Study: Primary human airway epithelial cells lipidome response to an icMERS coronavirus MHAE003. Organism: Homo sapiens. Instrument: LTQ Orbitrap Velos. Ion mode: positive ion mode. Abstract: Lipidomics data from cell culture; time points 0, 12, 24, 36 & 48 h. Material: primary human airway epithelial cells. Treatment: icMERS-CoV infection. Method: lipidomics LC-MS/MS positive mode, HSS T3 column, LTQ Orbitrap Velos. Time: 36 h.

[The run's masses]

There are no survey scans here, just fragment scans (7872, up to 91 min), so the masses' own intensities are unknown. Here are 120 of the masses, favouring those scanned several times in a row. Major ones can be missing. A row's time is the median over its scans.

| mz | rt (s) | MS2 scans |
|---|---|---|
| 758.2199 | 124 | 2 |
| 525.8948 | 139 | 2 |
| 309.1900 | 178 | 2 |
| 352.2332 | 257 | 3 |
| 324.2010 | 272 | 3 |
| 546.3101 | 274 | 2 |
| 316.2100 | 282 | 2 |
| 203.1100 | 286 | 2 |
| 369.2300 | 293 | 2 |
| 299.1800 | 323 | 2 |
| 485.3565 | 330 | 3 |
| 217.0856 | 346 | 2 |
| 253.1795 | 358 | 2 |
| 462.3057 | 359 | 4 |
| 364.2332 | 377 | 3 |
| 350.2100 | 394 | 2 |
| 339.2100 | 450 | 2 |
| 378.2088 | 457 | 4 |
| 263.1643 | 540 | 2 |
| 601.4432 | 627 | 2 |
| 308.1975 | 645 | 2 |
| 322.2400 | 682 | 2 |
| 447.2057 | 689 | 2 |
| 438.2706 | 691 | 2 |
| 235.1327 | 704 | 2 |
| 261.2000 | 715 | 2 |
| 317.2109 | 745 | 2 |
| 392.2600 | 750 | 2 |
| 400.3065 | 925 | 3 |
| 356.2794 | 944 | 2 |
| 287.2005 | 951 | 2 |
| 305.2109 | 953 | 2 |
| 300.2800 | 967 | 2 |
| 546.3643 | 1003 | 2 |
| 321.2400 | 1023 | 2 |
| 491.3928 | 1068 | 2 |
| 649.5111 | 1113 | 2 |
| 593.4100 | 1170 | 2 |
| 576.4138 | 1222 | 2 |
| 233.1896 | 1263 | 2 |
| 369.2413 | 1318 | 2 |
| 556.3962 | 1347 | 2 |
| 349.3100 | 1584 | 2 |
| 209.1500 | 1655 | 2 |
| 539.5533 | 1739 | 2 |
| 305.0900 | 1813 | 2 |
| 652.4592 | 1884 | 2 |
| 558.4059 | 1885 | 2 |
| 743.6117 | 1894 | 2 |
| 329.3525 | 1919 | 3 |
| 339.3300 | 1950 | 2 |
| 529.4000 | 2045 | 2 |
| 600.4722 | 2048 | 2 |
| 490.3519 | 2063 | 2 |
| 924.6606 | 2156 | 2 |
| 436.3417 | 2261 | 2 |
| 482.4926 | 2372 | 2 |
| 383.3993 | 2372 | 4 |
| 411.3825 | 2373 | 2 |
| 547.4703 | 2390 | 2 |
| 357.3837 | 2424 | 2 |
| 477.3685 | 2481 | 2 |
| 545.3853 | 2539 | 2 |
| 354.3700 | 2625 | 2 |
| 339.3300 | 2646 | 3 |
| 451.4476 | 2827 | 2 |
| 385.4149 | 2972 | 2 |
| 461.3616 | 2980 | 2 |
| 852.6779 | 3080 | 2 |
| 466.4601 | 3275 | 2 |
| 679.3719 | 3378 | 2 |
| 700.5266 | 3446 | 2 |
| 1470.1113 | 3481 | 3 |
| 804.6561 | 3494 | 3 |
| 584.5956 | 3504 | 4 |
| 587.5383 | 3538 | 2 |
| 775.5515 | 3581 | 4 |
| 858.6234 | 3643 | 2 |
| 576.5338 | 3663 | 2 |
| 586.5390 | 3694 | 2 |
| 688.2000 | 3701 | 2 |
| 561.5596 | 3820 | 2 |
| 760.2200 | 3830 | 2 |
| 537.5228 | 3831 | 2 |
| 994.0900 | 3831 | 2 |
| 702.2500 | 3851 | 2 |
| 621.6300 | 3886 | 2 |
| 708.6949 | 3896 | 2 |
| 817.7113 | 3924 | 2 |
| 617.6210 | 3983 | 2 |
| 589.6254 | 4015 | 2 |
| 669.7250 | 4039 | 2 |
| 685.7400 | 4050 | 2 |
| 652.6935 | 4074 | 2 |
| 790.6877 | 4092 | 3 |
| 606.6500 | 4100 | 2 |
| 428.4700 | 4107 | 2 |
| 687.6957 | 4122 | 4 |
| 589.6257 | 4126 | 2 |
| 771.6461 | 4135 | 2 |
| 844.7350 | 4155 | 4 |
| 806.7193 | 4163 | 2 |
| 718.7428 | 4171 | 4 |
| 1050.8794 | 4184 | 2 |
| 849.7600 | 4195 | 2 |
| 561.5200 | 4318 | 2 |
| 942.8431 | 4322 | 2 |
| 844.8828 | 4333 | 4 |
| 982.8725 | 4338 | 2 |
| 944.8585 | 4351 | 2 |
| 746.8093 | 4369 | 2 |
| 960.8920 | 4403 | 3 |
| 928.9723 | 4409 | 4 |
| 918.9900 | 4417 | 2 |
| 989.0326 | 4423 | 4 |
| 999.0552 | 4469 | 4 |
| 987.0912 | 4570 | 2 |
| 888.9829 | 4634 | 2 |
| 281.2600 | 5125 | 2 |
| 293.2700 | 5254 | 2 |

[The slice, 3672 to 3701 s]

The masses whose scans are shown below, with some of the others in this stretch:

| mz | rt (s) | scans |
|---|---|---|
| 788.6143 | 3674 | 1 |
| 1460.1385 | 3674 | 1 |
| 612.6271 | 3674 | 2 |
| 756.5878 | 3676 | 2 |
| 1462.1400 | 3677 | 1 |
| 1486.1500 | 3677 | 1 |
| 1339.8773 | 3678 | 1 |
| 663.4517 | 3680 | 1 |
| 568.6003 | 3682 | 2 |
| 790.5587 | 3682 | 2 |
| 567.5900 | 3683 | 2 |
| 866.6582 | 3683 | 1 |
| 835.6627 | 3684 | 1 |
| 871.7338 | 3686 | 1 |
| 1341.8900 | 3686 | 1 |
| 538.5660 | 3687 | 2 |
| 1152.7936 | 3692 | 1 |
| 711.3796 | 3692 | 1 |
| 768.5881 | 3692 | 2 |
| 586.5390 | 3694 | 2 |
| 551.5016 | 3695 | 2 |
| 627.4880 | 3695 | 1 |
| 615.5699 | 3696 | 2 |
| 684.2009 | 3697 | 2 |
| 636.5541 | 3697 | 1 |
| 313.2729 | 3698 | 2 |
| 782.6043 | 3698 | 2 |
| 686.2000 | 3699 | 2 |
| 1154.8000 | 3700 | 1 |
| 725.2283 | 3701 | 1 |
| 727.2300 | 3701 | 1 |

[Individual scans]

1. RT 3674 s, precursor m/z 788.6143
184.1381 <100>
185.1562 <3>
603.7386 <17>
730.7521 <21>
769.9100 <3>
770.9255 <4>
Ion formula probably C44H87NO8P+. Estimated probability 0.74. Likely class: Glycerophospholipids.

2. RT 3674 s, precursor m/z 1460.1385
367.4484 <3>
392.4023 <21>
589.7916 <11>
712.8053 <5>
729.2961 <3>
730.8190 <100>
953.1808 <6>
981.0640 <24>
Ion formula probably C82H161N2O14P2+. Another ion of the same compound would help confirm this. Some main peaks are unassigned, so the spectrum may be mixed.

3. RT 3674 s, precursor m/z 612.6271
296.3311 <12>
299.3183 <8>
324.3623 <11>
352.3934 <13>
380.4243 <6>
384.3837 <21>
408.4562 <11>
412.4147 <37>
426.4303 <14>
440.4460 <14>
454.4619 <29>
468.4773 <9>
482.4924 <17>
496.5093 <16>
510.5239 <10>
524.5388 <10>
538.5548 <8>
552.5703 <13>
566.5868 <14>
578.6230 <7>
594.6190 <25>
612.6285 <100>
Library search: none. Tentative formulas, best first: C39H82NO3+, score 0.89. The first would be C39H81NO3 as [M+H]+. If C39H82NO3+: fragments: 594.6190 C39H80NO2+, 566.5868 C37H76NO2+, 552.5703 C36H74NO2+, 538.5548 C35H72NO2+, 524.5388 C34H70NO2+, 510.5239 C33H68NO2+, 496.5093 C32H66NO2+, 482.4924 C31H64NO2+, 468.4773 C30H62NO2+, 454.4619 C29H60NO2+, 440.4460 C28H58NO2+, 426.4303 C27H56NO2+, 412.4147 C26H54NO2+, 408.4562 C28H58N+, 384.3837 C24H50NO2+, 380.4243 C26H54N+, 352.3934 C24H50N+, 324.3623 C22H46N+, 296.3311 C20H42N+. Losses from the precursor: H2O to 594.6190, C2H6O to 566.5868.

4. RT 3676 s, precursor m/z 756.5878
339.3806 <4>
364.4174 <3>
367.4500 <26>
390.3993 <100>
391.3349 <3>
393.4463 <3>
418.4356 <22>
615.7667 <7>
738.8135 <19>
The ion is C43H83NO7P+. This scan alone may not settle the call. Some main peaks are unassigned, so the spectrum may be mixed.

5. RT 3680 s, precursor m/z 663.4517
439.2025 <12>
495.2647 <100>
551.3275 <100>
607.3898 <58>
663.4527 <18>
[M+H]+ of C42H63O4P, probably Tris(2,4-di-tert-butylphenyl)phosphate, CC(C)(C)c1ccc(OP(=O)(Oc2ccc(C(C)(C)C)cc2C(C)(C)C)Oc2ccc(C(C)(C)C)cc2C(C)(C)C)c(C(C)(C)C)c1. Estimated probability 0.80. Likely class: Organic phosphoric acids and derivatives.
Chance of each structure for C42H63O4P [M+H]+: 80% Tris(2,4-di-tert-butylphenyl)phosphate, CC(C)(C)c1ccc(OP(=O)(Oc2ccc(C(C)(C)C)cc2C(C)(C)C)Oc2ccc(C(C)(C)C)cc2C(C)(C)C)c(C(C)(C)C)c1; 4% tris(3,5-ditert-butylphenyl) phosphate, CC(C)(C)c1cc(OP(=O)(Oc2cc(C(C)(C)C)cc(C(C)(C)C)c2)Oc2cc(C(C)(C)C)cc(C(C)(C)C)c2)cc(C(C)(C)C)c1; 16% other
Peak assignments: 439.2025 = C26H32O4P+; 495.2647 = C30H40O4P+; 551.3275 = C34H48O4P+; 607.3898 = C38H56O4P+; 663.4527 = C42H64O4P+ precursor

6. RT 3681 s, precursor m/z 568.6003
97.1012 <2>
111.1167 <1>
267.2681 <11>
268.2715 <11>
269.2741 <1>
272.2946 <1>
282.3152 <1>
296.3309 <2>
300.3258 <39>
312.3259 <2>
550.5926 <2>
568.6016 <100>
C37H78NO2+; most likely C37H77NO2 as [M+H]+. No structure assigned. This scan alone may not settle the call. Estimated probability 0.72.
Peak assignments: 97.1012 = C7H13+; 267.2681 = C18H35O+; 296.3309 = C20H42N+; 300.3258 = C19H42NO+; 312.3259 = C20H42NO+; 550.5926 = C37H76NO+; 568.6016 = C37H78NO2+ precursor

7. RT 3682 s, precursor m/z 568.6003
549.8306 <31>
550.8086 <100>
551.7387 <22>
The ion is C37H78NO2+. This scan alone may not settle the call.

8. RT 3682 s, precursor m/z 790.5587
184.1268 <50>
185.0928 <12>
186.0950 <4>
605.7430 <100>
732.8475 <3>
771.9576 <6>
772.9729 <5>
Ion formula probably C42H81NO10P+. Some main peaks are unassigned, so the spectrum may be mixed.

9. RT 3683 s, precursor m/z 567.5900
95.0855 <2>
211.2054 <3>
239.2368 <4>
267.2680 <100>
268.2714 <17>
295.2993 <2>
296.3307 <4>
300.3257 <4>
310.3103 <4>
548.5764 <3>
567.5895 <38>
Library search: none. Tentative formulas, best first: C35H75N4O+, score 0.08.

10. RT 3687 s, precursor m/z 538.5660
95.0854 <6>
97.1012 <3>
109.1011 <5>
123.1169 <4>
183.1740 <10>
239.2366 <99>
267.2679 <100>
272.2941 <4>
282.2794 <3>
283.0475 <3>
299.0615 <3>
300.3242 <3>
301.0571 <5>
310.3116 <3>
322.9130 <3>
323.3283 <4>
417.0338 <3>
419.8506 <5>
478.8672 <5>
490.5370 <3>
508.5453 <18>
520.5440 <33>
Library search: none. No confident formula. By mass alone: 109.1011 C8H13+, 95.0854 C7H11+.

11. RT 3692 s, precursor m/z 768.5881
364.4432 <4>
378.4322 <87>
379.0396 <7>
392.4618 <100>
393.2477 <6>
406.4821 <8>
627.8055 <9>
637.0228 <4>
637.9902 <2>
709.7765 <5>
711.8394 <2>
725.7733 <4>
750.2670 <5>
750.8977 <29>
Ion formula probably C44H83NO7P+. Some main peaks are unassigned, so the spectrum may be mixed.

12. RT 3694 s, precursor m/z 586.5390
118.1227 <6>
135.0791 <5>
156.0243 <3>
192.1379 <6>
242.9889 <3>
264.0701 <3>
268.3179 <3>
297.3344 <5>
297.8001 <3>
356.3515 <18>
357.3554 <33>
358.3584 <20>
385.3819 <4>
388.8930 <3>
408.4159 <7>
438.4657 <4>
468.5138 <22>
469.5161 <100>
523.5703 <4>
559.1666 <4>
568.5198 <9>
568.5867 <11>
Ion formula probably C35H72NO5+.

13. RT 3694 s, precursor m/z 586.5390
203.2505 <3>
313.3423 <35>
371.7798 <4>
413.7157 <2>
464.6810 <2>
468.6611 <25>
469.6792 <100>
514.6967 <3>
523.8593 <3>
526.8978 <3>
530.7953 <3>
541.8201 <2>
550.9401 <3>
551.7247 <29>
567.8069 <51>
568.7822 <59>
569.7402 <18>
Ion formula probably C35H72NO5+. This scan alone may not settle the call. Some main peaks are unassigned, so the spectrum may be mixed.

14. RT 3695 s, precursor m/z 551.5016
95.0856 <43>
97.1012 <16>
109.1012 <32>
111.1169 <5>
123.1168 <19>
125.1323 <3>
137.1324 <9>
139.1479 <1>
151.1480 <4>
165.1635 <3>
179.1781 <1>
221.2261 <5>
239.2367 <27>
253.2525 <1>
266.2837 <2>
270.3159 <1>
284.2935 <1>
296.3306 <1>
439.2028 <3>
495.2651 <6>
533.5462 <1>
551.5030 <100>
The ion is C35H67O4+. Estimated probability 1.00. Likely class: Glycerolipids.
Peak assignments: 95.0856 = C7H11+; 97.1012 = C7H13+; 109.1012 = C8H13+; 111.1169 = C8H15+; 123.1168 = C9H15+; 125.1323 = C9H17+; 137.1324 = C10H17+; 151.1480 = C11H19+; 165.1635 = C12H21+; 221.2261 = C16H29+; 239.2367 = C16H31O+; 551.5030 = C35H67O4+ precursor

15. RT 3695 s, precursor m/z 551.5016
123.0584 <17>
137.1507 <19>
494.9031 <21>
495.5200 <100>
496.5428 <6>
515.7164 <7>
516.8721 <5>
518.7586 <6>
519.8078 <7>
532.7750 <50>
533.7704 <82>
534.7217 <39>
Ion formula probably C35H67O4+. This scan alone may not settle the call.

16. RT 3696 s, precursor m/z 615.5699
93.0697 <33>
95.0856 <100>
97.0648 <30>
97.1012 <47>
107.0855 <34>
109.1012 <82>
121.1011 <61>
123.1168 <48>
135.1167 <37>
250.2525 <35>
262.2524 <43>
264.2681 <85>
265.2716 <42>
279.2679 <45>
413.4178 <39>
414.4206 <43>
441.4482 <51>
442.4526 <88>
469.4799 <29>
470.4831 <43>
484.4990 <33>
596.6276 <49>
Ion formula probably C41H75O3+. Estimated probability 0.51.
Chance of each structure for C41H74O3 [M+H]+: 38% CCCCCC=CCC=CCCCCCCCCC1(CCCCCCCCC=CCC=CCCCCC)OCC(CCO)O1; 62% other
Peak assignments: 93.0697 = C7H9+; 95.0856 = C7H11+; 97.0648 = C6H9O+; 97.1012 = C7H13+; 107.0855 = C8H11+; 109.1012 = C8H13+; 121.1011 = C9H13+; 123.1168 = C9H15+; 135.1167 = C10H15+; 279.2679 = C19H35O+; 414.4206 = C30H54+•; 441.4482 = C32H57+; 442.4526 = C32H58+•; 470.4831 = C34H62+•; 484.4990 = C35H64+•

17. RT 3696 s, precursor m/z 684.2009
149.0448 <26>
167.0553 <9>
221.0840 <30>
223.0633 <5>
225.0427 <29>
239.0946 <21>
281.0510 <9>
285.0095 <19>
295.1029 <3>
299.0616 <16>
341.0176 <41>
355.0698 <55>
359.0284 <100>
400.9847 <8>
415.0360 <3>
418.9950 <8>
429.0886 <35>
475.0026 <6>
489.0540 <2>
Likely siloxane background ion. Estimated probability 0.95.

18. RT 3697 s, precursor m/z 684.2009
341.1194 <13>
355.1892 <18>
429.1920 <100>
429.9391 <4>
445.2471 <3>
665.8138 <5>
Likely siloxane background ion. This scan alone may not settle the call. Estimated probability 0.93.

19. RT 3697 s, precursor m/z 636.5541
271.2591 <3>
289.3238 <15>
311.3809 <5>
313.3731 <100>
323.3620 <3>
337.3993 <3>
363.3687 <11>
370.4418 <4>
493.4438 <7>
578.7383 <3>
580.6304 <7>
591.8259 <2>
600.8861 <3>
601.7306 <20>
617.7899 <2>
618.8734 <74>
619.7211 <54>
Ion formula probably C39H74NO5+. This scan alone may not settle the call.

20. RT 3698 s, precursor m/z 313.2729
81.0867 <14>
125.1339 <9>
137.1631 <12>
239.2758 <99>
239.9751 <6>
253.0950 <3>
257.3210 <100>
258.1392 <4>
The ion is C19H37O3+. This scan alone may not settle the call. Some main peaks are unassigned, so the spectrum may be mixed.

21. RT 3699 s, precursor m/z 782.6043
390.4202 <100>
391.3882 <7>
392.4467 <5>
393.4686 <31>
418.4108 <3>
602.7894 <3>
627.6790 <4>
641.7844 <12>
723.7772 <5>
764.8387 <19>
The ion is C45H85NO7P+. Estimated probability 0.97. Likely class: Glycerophospholipids. This scan alone may not settle the call.

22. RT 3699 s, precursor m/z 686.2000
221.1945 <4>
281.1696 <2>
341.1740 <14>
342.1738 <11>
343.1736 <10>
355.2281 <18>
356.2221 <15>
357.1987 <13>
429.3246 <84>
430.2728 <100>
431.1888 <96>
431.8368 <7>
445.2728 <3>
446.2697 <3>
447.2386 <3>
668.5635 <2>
Likely siloxane background ion. This scan alone may not settle the call. Estimated probability 0.93.

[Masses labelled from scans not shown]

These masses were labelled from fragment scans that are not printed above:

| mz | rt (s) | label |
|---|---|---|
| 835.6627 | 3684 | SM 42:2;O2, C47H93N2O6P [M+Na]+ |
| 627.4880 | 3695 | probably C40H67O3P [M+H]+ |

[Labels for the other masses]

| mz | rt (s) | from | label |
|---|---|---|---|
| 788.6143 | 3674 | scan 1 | tentatively C44H87NO8P+ |
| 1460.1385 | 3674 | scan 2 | tentatively C82H161N2O14P2+ (the spectrum may be mixed) |
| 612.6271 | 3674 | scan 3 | no label |
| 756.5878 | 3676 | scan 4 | probably C43H83NO7P+ (the spectrum may be mixed) |
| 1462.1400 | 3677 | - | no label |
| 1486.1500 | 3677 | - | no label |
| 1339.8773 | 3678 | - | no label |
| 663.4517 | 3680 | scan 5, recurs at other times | likely Tris(2,4-di-tert-butylphenyl)phosphate, C42H63O4P [M+H]+, usually a lab contaminant (perhaps background, or a peak's tail) |
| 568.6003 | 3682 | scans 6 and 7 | probably C37H77NO2 [M+H]+ |
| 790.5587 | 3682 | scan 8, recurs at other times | tentatively C42H81NO10P+ (the spectrum may be mixed) (perhaps background, or a peak's tail) |
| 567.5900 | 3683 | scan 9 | no label |
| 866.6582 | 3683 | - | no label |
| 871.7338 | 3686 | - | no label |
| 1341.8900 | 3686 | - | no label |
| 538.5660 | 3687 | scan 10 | no label |
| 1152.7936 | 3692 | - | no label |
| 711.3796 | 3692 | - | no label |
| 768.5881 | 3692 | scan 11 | tentatively C44H83NO7P+ (the spectrum may be mixed) |
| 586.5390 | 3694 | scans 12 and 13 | tentatively C35H72NO5+ |
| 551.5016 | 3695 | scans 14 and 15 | C35H67O4+ |
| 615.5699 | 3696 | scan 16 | tentatively C41H75O3+ |
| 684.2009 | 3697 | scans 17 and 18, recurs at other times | probably a siloxane background ion (perhaps background, or a peak's tail) |
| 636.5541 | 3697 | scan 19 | tentatively C39H74NO5+ |
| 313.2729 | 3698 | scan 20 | probably C19H37O3+ (the spectrum may be mixed) |
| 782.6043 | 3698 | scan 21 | probably C45H85NO7P+ |
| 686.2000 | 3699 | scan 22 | probably a siloxane background ion |
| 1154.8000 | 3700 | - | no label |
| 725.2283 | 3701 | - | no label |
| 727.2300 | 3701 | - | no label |